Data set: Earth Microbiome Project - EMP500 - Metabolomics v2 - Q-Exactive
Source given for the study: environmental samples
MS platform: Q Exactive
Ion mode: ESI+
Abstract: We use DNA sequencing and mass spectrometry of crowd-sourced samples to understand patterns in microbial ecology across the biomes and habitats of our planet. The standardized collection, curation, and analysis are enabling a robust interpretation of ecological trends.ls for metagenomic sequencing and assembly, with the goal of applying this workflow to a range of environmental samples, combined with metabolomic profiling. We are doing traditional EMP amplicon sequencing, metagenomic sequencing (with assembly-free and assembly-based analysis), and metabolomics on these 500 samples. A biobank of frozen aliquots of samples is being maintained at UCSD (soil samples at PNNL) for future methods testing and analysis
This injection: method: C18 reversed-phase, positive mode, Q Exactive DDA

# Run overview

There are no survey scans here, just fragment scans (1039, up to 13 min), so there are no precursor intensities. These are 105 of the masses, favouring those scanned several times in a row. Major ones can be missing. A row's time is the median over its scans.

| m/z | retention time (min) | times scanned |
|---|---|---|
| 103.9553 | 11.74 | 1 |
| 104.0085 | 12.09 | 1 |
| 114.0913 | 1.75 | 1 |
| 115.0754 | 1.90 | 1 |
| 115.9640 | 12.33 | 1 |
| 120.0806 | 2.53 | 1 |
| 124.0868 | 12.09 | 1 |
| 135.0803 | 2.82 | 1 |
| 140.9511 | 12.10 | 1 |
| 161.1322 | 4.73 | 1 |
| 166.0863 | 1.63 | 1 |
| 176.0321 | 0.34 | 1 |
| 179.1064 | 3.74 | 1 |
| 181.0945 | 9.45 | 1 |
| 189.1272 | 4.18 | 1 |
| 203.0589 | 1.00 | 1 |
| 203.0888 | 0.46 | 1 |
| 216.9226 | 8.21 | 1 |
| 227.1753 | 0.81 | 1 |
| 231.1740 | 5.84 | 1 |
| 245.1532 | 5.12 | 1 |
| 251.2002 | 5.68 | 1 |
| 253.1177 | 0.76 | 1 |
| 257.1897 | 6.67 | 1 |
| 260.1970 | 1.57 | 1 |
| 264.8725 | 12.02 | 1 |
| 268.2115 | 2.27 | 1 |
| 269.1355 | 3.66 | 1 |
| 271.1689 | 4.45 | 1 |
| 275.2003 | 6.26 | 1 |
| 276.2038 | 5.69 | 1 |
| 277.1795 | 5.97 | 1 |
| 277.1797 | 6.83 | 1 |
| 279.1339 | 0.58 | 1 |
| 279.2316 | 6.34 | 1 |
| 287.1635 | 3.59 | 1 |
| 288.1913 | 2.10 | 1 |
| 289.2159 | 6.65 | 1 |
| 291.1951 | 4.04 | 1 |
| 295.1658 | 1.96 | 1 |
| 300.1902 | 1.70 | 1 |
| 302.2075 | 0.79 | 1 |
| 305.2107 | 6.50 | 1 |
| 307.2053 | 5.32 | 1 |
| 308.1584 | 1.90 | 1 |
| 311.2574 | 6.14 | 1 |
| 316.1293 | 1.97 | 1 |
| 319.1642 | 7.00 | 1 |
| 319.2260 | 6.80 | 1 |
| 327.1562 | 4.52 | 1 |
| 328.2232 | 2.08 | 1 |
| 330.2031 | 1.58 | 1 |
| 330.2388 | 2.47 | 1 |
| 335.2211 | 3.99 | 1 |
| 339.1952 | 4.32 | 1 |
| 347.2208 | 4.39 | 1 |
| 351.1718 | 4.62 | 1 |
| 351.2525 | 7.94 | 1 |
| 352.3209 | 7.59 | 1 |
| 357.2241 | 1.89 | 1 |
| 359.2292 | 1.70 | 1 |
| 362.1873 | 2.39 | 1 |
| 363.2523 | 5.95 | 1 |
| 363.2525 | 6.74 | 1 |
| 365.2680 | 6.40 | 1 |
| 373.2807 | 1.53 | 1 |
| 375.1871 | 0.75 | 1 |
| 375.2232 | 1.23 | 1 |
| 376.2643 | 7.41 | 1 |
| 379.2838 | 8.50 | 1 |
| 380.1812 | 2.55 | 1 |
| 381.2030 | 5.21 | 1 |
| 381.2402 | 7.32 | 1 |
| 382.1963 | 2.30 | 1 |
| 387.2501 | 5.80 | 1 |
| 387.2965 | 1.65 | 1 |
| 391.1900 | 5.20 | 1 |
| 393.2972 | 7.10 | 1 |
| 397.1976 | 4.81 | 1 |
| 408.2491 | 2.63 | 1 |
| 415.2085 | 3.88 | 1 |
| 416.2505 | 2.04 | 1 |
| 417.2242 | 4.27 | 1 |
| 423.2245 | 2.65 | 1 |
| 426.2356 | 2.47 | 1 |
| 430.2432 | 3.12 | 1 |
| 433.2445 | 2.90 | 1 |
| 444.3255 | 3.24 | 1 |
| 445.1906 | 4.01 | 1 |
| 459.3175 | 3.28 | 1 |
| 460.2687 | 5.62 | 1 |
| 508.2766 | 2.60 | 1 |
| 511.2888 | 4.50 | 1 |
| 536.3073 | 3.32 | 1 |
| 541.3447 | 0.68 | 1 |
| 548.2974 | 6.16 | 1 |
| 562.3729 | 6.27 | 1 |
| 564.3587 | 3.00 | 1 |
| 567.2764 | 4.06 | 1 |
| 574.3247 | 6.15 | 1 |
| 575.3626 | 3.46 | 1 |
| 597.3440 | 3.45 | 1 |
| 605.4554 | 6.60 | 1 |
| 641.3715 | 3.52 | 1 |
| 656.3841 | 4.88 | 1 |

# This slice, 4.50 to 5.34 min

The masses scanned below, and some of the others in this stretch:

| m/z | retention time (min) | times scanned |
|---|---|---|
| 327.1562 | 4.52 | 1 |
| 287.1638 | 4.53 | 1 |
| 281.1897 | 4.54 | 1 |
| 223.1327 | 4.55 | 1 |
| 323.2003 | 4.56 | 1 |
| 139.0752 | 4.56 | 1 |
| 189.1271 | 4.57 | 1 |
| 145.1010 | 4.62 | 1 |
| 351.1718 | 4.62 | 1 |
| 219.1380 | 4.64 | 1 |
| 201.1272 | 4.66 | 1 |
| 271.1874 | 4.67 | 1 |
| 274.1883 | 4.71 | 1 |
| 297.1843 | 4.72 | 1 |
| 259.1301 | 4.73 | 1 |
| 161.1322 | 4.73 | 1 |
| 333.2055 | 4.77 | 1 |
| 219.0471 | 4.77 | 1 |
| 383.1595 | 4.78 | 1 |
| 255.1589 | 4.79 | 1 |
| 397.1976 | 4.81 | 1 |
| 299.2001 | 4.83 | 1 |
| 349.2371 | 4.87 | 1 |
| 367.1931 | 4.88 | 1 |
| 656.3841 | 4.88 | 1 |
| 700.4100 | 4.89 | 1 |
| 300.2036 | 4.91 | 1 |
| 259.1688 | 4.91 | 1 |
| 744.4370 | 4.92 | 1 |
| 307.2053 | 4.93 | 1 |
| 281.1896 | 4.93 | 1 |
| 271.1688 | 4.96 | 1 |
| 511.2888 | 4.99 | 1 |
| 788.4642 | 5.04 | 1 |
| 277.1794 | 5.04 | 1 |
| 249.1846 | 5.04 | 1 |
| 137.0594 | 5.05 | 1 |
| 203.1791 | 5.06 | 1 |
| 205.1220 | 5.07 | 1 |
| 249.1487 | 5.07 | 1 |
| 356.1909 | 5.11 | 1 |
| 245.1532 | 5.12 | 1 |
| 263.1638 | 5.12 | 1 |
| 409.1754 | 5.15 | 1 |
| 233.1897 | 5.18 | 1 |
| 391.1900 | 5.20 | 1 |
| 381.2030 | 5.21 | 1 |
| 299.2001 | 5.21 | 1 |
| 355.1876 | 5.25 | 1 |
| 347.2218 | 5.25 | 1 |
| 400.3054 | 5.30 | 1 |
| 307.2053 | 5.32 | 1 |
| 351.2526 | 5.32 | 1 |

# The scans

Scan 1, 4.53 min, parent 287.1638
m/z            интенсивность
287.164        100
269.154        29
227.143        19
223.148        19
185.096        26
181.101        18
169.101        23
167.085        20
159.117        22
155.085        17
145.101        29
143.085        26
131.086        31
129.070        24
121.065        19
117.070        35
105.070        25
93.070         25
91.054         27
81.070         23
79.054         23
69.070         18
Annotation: The ion is C18H23O3+. (p = 1.00).
Fragment ions:
- 69.070: C5H9+
- 79.054: C6H7+
- 81.070: C6H9+
- 91.054: C7H7+ loss of C11H16O3
- 93.070: C7H9+ loss of C11H14O3
- 105.070: C8H9+ loss of C10H14O3
- 117.070: C9H9+ loss of C9H14O3
- 121.065: C8H9O+ loss of C10H14O2
- 129.070: C10H9+ loss of C8H14O3
- 131.086: C10H11+ loss of C8H12O3
- 143.085: C11H11+ loss of C7H12O3
- 145.101: C11H13+ loss of C7H10O3
- 155.085: C12H11+ loss of C6H12O3
- 159.117: C12H15+ loss of C6H8O3
- 167.085: C13H11+ loss of C5H12O3
- 169.101: C13H13+ loss of C5H10O3
- 181.101: C14H13+ loss of C4H10O3
- 185.096: C13H13O+ loss of C5H10O2
- 223.148: C17H19+ loss of CH2O2 + H2O
- 227.143: C16H19O+ loss of C2H4O2
- 269.154: C18H21O2+ loss of H2O
- 287.164: C18H23O3+ (precursor)

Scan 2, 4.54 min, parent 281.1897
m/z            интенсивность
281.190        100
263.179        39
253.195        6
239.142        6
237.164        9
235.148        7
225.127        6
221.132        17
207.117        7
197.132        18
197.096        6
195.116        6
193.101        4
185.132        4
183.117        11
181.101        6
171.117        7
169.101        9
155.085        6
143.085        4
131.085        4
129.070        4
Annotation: The ion is C20H25O+. (p = 0.99).
Fragment ions:
- 129.070: C10H9+ loss of C10H16O
- 131.085: C10H11+ loss of C10H14O
- 143.085: C11H11+ loss of C9H14O
- 155.085: C12H11+ loss of C8H14O
- 169.101: C13H13+ loss of C7H12O
- 171.117: C13H15+ loss of C7H10O
- 181.101: C14H13+ loss of C6H12O
- 183.117: C14H15+ loss of C6H10O
- 185.132: C14H17+ loss of C6H8O
- 193.101: C15H13+ loss of C5H12O
- 195.116: C15H15+ loss of C5H10O
- 197.096: C14H13O+ loss of C6H12
- 197.132: C15H17+ loss of C5H8O
- 207.117: C16H15+ loss of C4H10O
- 221.132: C17H17+ loss of C3H8O
- 225.127: C16H17O+ loss of C4H8
- 235.148: C18H19+ loss of C2H6O
- 237.164: C18H21+ loss of C2H4O
- 239.142: C17H19O+ loss of C3H6
- 253.195: C19H25+ loss of CO
- 263.179: C20H23+ loss of H2O
- 281.190: C20H25O+ (precursor)

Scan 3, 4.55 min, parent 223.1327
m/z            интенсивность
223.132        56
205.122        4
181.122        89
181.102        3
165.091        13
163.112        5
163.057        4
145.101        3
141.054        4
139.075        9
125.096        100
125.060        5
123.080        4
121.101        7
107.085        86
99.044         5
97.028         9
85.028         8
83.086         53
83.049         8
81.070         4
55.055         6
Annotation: The ion is C13H19O3+. (p = 0.99).
Fragment ions:
- 55.055: C4H7+ loss of C9H12O3
- 81.070: C6H9+ loss of C7H10O3
- 83.049: C5H7O+ loss of C8H12O2
- 83.086: C6H11+ loss of C7H8O3
- 85.028: C4H5O2+ loss of C9H14O
- 97.028: C5H5O2+ loss of C8H14O
- 99.044: C5H7O2+ loss of C8H12O
- 107.085: C8H11+ loss of C5H8O3
- 121.101: C9H13+ loss of C4H6O3
- 123.080: C8H11O+ loss of C5H8O2
- 125.060: C7H9O2+ loss of C6H10O
- 125.096: C8H13O+ loss of C5H6O2
- 139.075: C8H11O2+ loss of C5H8O
- 163.112: C11H15O+ loss of C2H4O2
- 165.091: C10H13O2+ loss of C3H6O
- 181.122: C11H17O2+ loss of C2H2O
- 223.132: C13H19O3+ (precursor)

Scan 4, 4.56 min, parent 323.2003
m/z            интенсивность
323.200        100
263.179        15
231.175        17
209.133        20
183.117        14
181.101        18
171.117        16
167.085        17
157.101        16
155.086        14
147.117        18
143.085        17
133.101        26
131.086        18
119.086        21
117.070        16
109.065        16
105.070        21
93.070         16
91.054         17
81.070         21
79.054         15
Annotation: The ion is C22H27O2+. (p = 0.99).
Fragment ions:
- 79.054: C6H7+
- 81.070: C6H9+
- 91.054: C7H7+
- 93.070: C7H9+
- 105.070: C8H9+
- 109.065: C7H9O+
- 117.070: C9H9+
- 119.086: C9H11+
- 131.086: C10H11+ loss of C12H16O2
- 133.101: C10H13+ loss of C12H14O2
- 143.085: C11H11+ loss of C11H16O2
- 147.117: C11H15+ loss of C11H12O2
- 155.086: C12H11+ loss of C10H16O2
- 157.101: C12H13+ loss of C10H14O2
- 167.085: C13H11+ loss of C9H16O2
- 171.117: C13H15+ loss of C9H12O2
- 181.101: C14H13+ loss of C8H14O2
- 183.117: C14H15+ loss of C8H12O2
- 209.133: C16H17+ loss of C6H10O2
- 231.175: C16H23O+ loss of C6H4O
- 263.179: C20H23+ loss of C2H4O2
- 323.200: C22H27O2+ (precursor)

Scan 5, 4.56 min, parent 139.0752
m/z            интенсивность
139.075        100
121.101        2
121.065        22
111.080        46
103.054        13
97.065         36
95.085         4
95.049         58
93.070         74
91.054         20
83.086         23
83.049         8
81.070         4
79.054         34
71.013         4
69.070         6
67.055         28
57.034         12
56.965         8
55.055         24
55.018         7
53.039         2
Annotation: The ion is C8H11O2+. (p = 1.00).
Fragment ions:
- 55.018: C3H3O+ loss of C5H8O
- 55.055: C4H7+ loss of C4H4O2
- 57.034: C3H5O+ loss of C5H6O
- 67.055: C5H7+ loss of C3H4O2
- 69.070: C5H9+ loss of C3H2O2
- 71.013: C3H3O2+ loss of C5H8
- 79.054: C6H7+ loss of C2H4O2
- 81.070: C6H9+ loss of C2H2O2
- 83.049: C5H7O+ loss of C3H4O
- 83.086: C6H11+ loss of C2O2
- 91.054: C7H7+ loss of CH4O2
- 93.070: C7H9+ loss of CH2O2
- 95.049: C6H7O+ loss of C2H4O
- 95.085: C7H11+ loss of CO2
- 97.065: C6H9O+ loss of C2H2O
- 103.054: C8H7+ loss of 2 H2O
- 111.080: C7H11O+ loss of CO
- 121.065: C8H9O+ loss of H2O
- 139.075: C8H11O2+ (precursor)

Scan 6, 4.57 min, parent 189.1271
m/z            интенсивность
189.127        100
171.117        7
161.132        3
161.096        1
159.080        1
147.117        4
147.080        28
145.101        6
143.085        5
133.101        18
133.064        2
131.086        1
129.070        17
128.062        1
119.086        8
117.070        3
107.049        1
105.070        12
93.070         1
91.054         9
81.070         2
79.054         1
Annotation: The ion is C13H17O+. (p = 1.00).
Fragment ions:
- 81.070: C6H9+ loss of C7H8O
- 91.054: C7H7+ loss of C6H10O
- 93.070: C7H9+ loss of C6H8O
- 105.070: C8H9+ loss of C5H8O
- 107.049: C7H7O+ loss of C6H10
- 117.070: C9H9+ loss of C4H8O
- 119.086: C9H11+ loss of C4H6O
- 129.070: C10H9+ loss of C3H8O
- 131.086: C10H11+ loss of C3H6O
- 133.064: C9H9O+ loss of C4H8
- 133.101: C10H13+ loss of C3H4O
- 143.085: C11H11+ loss of C2H6O
- 145.101: C11H13+ loss of C2H4O
- 147.080: C10H11O+ loss of C3H6
- 147.117: C11H15+ loss of C2H2O
- 161.096: C11H13O+ loss of C2H4
- 161.132: C12H17+ loss of CO
- 171.117: C13H15+ loss of H2O
- 189.127: C13H17O+ (precursor)

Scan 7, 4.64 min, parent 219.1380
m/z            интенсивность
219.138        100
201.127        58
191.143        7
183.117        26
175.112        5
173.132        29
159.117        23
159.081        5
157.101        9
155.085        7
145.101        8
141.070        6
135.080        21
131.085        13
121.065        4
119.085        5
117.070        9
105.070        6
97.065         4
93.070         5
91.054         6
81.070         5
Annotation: The ion is C14H19O2+. (p = 1.00).
Fragment ions:
- 81.070: C6H9+ loss of C8H10O2
- 91.054: C7H7+ loss of C7H12O2
- 93.070: C7H9+ loss of C7H10O2
- 97.065: C6H9O+ loss of C8H10O
- 105.070: C8H9+ loss of C6H10O2
- 117.070: C9H9+ loss of C5H10O2
- 119.085: C9H11+ loss of C5H8O2
- 121.065: C8H9O+ loss of C6H10O
- 131.085: C10H11+ loss of C4H8O2
- 135.080: C9H11O+ loss of C5H8O
- 141.070: C11H9+
- 145.101: C11H13+ loss of C3H6O2
- 155.085: C12H11+
- 157.101: C12H13+ loss of C2H6O2
- 159.081: C11H11O+ loss of C3H8O
- 159.117: C12H15+ loss of C2H4O2
- 173.132: C13H17+ loss of CH2O2
- 175.112: C12H15O+ loss of C2H4O
- 183.117: C14H15+ loss of 2 H2O
- 191.143: C13H19O+ loss of CO
- 201.127: C14H17O+ loss of H2O
- 219.138: C14H19O2+ (precursor)

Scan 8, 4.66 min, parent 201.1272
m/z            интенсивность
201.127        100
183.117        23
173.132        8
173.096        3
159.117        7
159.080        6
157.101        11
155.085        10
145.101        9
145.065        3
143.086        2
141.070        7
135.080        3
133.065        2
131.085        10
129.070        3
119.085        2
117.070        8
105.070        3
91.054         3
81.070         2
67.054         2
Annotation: The ion is C14H17O+. (p = 1.00).
Fragment ions:
- 67.054: C5H7+ loss of C9H10O
- 81.070: C6H9+ loss of C8H8O
- 91.054: C7H7+ loss of C7H10O
- 105.070: C8H9+ loss of C6H8O
- 117.070: C9H9+ loss of C5H8O
- 119.085: C9H11+ loss of C5H6O
- 129.070: C10H9+ loss of C4H8O
- 131.085: C10H11+ loss of C4H6O
- 133.065: C9H9O+ loss of C5H8
- 135.080: C9H11O+ loss of C5H6
- 141.070: C11H9+ loss of C3H8O
- 143.086: C11H11+ loss of C3H6O
- 145.065: C10H9O+ loss of C4H8
- 145.101: C11H13+ loss of C3H4O
- 155.085: C12H11+ loss of C2H6O
- 157.101: C12H13+ loss of C2H4O
- 159.080: C11H11O+ loss of C3H6
- 159.117: C12H15+ loss of C2H2O
- 173.096: C12H13O+ loss of C2H4
- 173.132: C13H17+ loss of CO
- 183.117: C14H15+ loss of H2O
- 201.127: C14H17O+ (precursor)

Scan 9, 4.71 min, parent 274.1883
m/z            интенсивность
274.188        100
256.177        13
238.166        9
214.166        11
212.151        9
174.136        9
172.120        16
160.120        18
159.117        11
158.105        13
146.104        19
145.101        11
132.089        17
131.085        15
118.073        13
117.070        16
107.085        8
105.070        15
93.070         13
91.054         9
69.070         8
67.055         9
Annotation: The ion is C18H25O2+. The selected precursor is its M+1 isotope peak.

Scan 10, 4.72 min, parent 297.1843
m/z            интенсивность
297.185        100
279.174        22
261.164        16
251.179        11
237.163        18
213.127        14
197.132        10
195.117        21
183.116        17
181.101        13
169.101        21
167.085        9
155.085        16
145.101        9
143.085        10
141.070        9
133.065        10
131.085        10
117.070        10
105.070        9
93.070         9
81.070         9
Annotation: The ion is C20H25O2+. (p = 1.00).
Fragment ions:
- 81.070: C6H9+
- 93.070: C7H9+
- 105.070: C8H9+ loss of C12H16O2
- 117.070: C9H9+ loss of C11H16O2
- 131.085: C10H11+ loss of C10H14O2
- 133.065: C9H9O+ loss of C11H16O
- 141.070: C11H9+ loss of C9H16O2
- 143.085: C11H11+ loss of C9H14O2
- 145.101: C11H13+ loss of C9H12O2
- 155.085: C12H11+ loss of C8H14O2
- 167.085: C13H11+ loss of C7H14O2
- 169.101: C13H13+ loss of C7H12O2
- 181.101: C14H13+ loss of C6H12O2
- 183.116: C14H15+ loss of C6H10O2
- 195.117: C15H15+ loss of C5H10O2
- 197.132: C15H17+ loss of C5H8O2
- 213.127: C15H17O+ loss of C5H8O
- 237.163: C18H21+ loss of C2H4O2
- 251.179: C19H23+ loss of CH2O2
- 261.164: C20H21+ loss of 2 H2O
- 279.174: C20H23O+ loss of H2O
- 297.185: C20H25O2+ (precursor)

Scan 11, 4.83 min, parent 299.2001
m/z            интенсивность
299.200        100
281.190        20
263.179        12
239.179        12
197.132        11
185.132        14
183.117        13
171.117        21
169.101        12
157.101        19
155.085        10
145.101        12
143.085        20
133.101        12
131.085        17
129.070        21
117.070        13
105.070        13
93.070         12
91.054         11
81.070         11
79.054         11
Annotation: The ion is C20H27O2+. (p = 1.00).
Fragment ions:
- 79.054: C6H7+
- 81.070: C6H9+
- 91.054: C7H7+
- 93.070: C7H9+
- 105.070: C8H9+ loss of C12H18O2
- 117.070: C9H9+ loss of C11H18O2
- 129.070: C10H9+ loss of C10H18O2
- 131.085: C10H11+ loss of C10H16O2
- 133.101: C10H13+ loss of C10H14O2
- 143.085: C11H11+ loss of C9H16O2
- 145.101: C11H13+ loss of C9H14O2
- 155.085: C12H11+ loss of C8H16O2
- 157.101: C12H13+ loss of C8H14O2
- 169.101: C13H13+ loss of C7H14O2
- 171.117: C13H15+ loss of C7H12O2
- 183.117: C14H15+ loss of C6H12O2
- 185.132: C14H17+ loss of C6H10O2
- 197.132: C15H17+ loss of C5H10O2
- 239.179: C18H23+ loss of C2H4O2
- 263.179: C20H23+ loss of 2 H2O
- 281.190: C20H25O+ loss of H2O
- 299.200: C20H27O2+ (precursor)

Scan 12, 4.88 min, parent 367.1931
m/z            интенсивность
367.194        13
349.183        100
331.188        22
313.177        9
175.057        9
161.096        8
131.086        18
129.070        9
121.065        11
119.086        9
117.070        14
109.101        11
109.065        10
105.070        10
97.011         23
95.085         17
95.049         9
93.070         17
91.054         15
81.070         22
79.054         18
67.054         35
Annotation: The ion is C20H31O4S+. (p = 0.94).
Fragment ions:
- 67.054: C5H7+
- 79.054: C6H7+
- 81.070: C6H9+
- 91.054: C7H7+
- 93.070: C7H9+
- 95.049: C6H7O+
- 95.085: C7H11+
- 97.011: C5H5S+
- 105.070: C8H9+
- 109.065: C7H9O+
- 109.101: C8H13+
- 117.070: C9H9+
- 119.086: C9H11+
- 121.065: C8H9O+
- 129.070: C10H9+
- 131.086: C10H11+
- 161.096: C11H13O+
- 175.057: C11H11S+ loss of C9H20O4
- 349.183: C20H29O3S+ loss of H2O
- 367.194: C20H31O4S+ (precursor)

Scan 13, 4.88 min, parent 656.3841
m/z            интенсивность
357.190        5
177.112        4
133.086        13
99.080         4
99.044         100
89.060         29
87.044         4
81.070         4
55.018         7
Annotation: C30H58NO14+; most likely C30H54O14 as [M+NH4]+. No structure assigned. (p = 0.99). Class: Carboxylic acids and derivatives.
Fragment ions:
- 55.018: C3H3O+
- 87.044: C4H7O2+
- 89.060: C4H9O2+
- 99.044: C5H7O2+
- 99.080: C6H11O+
- 133.086: C6H13O3+
- 177.112: C8H17O4+
- 357.190: C18H29O7+

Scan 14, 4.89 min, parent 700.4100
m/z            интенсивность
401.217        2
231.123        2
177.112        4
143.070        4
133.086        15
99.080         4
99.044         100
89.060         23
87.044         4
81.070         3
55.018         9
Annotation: C32H62NO15+; most likely C32H58O15 as [M+NH4]+. No structure assigned. (p = 0.99).
Fragment ions:
- 55.018: C3H3O+
- 87.044: C4H7O2+
- 89.060: C4H9O2+
- 99.044: C5H7O2+
- 99.080: C6H11O+
- 133.086: C6H13O3+

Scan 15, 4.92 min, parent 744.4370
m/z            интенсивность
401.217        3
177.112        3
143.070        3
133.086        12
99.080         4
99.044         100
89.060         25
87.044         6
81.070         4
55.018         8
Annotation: C34H66NO16+; most likely C34H62O16 as [M+NH4]+. No structure assigned. (p = 0.99).
Fragment ions:
- 55.018: C3H3O+
- 87.044: C4H7O2+
- 89.060: C4H9O2+
- 99.044: C5H7O2+
- 99.080: C6H11O+
- 133.086: C6H13O3+

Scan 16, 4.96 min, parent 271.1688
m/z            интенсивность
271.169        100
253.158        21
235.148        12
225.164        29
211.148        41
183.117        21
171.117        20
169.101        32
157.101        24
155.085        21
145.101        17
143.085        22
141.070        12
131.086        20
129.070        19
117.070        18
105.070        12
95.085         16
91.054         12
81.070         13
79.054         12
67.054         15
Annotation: The ion is C18H23O2+. (p = 1.00).
Fragment ions:
- 67.054: C5H7+
- 79.054: C6H7+ loss of C12H16O2
- 81.070: C6H9+ loss of C12H14O2
- 91.054: C7H7+ loss of C11H16O2
- 95.085: C7H11+ loss of C11H12O2
- 105.070: C8H9+ loss of C10H14O2
- 117.070: C9H9+ loss of C9H14O2
- 129.070: C10H9+ loss of C8H14O2
- 131.086: C10H11+ loss of C8H12O2
- 141.070: C11H9+ loss of C7H14O2
- 143.085: C11H11+ loss of C7H12O2
- 145.101: C11H13+ loss of C7H10O2
- 155.085: C12H11+ loss of C6H12O2
- 157.101: C12H13+ loss of C6H10O2
- 169.101: C13H13+ loss of C5H10O2
- 171.117: C13H15+ loss of C5H8O2
- 183.117: C14H15+ loss of C4H8O2
- 211.148: C16H19+ loss of C2H4O2
- 225.164: C17H21+ loss of CH2O2
- 235.148: C18H19+ loss of 2 H2O
- 253.158: C18H21O+ loss of H2O
- 271.169: C18H23O2+ (precursor)

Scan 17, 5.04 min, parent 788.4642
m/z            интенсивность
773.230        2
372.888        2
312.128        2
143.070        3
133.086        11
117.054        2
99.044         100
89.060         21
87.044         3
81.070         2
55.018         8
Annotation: C36H70NO17+; most likely C36H66O17 as [M+NH4]+. No structure assigned. (p = 0.94).
Fragment ions:
- 55.018: C3H3O+
- 89.060: C4H9O2+
- 99.044: C5H7O2+
- 133.086: C6H13O3+

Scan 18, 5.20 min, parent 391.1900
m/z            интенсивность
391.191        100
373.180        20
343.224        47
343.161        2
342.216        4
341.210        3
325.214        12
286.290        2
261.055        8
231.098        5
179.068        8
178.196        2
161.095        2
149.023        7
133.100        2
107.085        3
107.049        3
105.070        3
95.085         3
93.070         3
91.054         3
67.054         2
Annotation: Mass differences fit H2O to 373.180. Fragments with one fitting formula: 107.085 C8H11+, 107.049 C7H7O+, 105.070 C8H9+, 95.085 C7H11+, 93.070 C7H9+, 91.054 C7H7+. No confident formula. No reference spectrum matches.

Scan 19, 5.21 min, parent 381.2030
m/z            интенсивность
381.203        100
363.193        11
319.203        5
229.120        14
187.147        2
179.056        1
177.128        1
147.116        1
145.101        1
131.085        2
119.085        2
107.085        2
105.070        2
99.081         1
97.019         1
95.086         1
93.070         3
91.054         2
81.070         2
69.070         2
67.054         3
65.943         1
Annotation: C22H30NaO4+; most likely C22H30O4 as [M+Na]+. No structure assigned. (p = 0.98). Class: Fatty Acyls.
Fragment ions:
- 67.054: C5H7+
- 69.070: C5H9+
- 81.070: C6H9+
- 91.054: C7H7+
- 93.070: C7H9+
- 95.086: C7H11+
- 99.081: C6H11O+
- 105.070: C8H9+
- 107.085: C8H11+
- 119.085: C9H11+
- 131.085: C10H11+
- 145.101: C11H13+
- 147.116: C11H15+
- 177.128: C12H17O+
- 187.147: C14H19+ loss of C8H11NaO4
- 229.120: C13H18NaO2+ loss of C9H12O2
- 319.203: C21H28NaO+ loss of CH2O3
- 363.193: C22H28NaO3+ loss of H2O
- 381.203: C22H30NaO4+ (precursor)
Possible structures for C22H30O4 [M+Na]+ (probability):
- 0.44 Canrenoic acid, CC12CCC(=O)C=C1C=CC1C2CCC2(C)C1CCC2(O)CCC(=O)O
- 0.08 13-epi-13-J4-NeuroP, CCC1C(=O)C=CC1C=CC(O)CC=CCC=CCC=CCCC(=O)O
- 0.06 Indoxamycin C, CC=C(C)C1OC2C(CO)=CC(C)(C=CC(=O)O)C3C(C)=CC1(C)C23C
- 0.05 13-epi-13-A4-NeuroP, CCC1C=CC(=O)C1C=CC(O)CC=CCC=CCC=CCCC(=O)O
- 0.37 none of these

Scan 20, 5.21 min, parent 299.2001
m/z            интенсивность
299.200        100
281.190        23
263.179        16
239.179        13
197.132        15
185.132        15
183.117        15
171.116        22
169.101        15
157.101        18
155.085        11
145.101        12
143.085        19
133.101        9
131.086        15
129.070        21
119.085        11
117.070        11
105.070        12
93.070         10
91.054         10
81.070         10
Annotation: The ion is C20H27O2+. (p = 1.00).
Fragment ions:
- 81.070: C6H9+
- 91.054: C7H7+
- 93.070: C7H9+
- 105.070: C8H9+ loss of C12H18O2
- 117.070: C9H9+ loss of C11H18O2
- 119.085: C9H11+ loss of C11H16O2
- 129.070: C10H9+ loss of C10H18O2
- 131.086: C10H11+ loss of C10H16O2
- 133.101: C10H13+ loss of C10H14O2
- 143.085: C11H11+ loss of C9H16O2
- 145.101: C11H13+ loss of C9H14O2
- 155.085: C12H11+ loss of C8H16O2
- 157.101: C12H13+ loss of C8H14O2
- 169.101: C13H13+ loss of C7H14O2
- 171.116: C13H15+ loss of C7H12O2
- 183.117: C14H15+ loss of C6H12O2
- 185.132: C14H17+ loss of C6H10O2
- 197.132: C15H17+ loss of C5H10O2
- 239.179: C18H23+ loss of C2H4O2
- 263.179: C20H23+ loss of 2 H2O
- 281.190: C20H25O+ loss of H2O
- 299.200: C20H27O2+ (precursor)

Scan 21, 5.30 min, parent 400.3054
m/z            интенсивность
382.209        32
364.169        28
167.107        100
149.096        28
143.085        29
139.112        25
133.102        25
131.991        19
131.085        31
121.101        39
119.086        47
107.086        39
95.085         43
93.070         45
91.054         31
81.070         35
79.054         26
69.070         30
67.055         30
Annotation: C22H42NO5+; most likely C22H38O5 as [M+NH4]+. No structure assigned. (p = 0.71).
Fragment ions:
- 67.055: C5H7+
- 69.070: C5H9+
- 79.054: C6H7+
- 81.070: C6H9+
- 91.054: C7H7+
- 93.070: C7H9+
- 95.085: C7H11+
- 107.086: C8H11+
- 119.086: C9H11+
- 121.101: C9H13+
- 131.085: C10H11+
- 133.102: C10H13+
- 139.112: C9H15O+
- 143.085: C11H11+
- 149.096: C10H13O+
- 167.107: C10H15O2+

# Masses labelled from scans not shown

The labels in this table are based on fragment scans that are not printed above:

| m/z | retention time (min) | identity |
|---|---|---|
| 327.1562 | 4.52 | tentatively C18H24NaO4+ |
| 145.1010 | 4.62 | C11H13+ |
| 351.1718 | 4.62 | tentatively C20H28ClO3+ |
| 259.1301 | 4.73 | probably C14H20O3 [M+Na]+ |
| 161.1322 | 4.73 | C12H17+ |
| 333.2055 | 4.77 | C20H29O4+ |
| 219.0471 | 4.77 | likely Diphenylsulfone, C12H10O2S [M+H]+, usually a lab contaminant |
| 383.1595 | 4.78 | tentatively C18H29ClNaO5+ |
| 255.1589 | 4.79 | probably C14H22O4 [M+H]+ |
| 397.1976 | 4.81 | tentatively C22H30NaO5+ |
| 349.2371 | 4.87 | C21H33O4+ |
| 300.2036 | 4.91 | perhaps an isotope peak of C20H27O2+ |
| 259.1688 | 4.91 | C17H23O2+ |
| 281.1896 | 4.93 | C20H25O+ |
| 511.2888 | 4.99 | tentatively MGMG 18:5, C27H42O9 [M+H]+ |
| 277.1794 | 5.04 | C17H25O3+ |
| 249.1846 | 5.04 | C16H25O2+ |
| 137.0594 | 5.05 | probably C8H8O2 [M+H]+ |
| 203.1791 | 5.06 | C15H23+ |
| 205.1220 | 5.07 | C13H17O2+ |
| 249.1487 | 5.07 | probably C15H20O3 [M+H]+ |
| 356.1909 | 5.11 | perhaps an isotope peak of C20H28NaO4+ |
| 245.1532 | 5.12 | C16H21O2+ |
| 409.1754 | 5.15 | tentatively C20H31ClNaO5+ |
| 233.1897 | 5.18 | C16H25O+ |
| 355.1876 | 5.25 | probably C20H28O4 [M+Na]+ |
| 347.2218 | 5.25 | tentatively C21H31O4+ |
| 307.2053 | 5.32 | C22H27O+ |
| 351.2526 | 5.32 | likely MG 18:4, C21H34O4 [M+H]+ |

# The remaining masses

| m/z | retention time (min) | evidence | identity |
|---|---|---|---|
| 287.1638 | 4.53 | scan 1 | C18H23O3+ |
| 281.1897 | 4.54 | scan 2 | C20H25O+ |
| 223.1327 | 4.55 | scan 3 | C13H19O3+ |
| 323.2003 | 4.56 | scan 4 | C22H27O2+ |
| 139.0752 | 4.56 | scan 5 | C8H11O2+ |
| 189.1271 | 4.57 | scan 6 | C13H17O+ |
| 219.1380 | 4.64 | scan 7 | C14H19O2+ |
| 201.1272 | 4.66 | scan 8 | C14H17O+ |
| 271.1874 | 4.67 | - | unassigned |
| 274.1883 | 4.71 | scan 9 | perhaps an isotope peak of C18H25O2+ |
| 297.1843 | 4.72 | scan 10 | C20H25O2+ |
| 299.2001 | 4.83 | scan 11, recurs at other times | C20H27O2+ (perhaps background, or a peak's tail) |
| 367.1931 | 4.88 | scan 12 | C20H31O4S+ |
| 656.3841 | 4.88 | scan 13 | probably C30H54O14 [M+NH4]+ |
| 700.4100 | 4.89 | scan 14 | probably C32H58O15 [M+NH4]+ |
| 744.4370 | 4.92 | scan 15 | probably C34H62O16 [M+NH4]+ |
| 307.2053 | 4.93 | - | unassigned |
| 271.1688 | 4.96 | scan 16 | C18H23O2+ |
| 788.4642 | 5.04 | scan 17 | probably C36H66O17 [M+NH4]+ |
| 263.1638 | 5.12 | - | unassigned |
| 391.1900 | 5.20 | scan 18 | unassigned |
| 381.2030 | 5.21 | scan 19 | probably C22H30O4 [M+Na]+ |
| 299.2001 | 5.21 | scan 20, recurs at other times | C20H27O2+ (perhaps background, or a peak's tail) |
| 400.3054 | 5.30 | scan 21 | probably C22H38O5 [M+NH4]+ |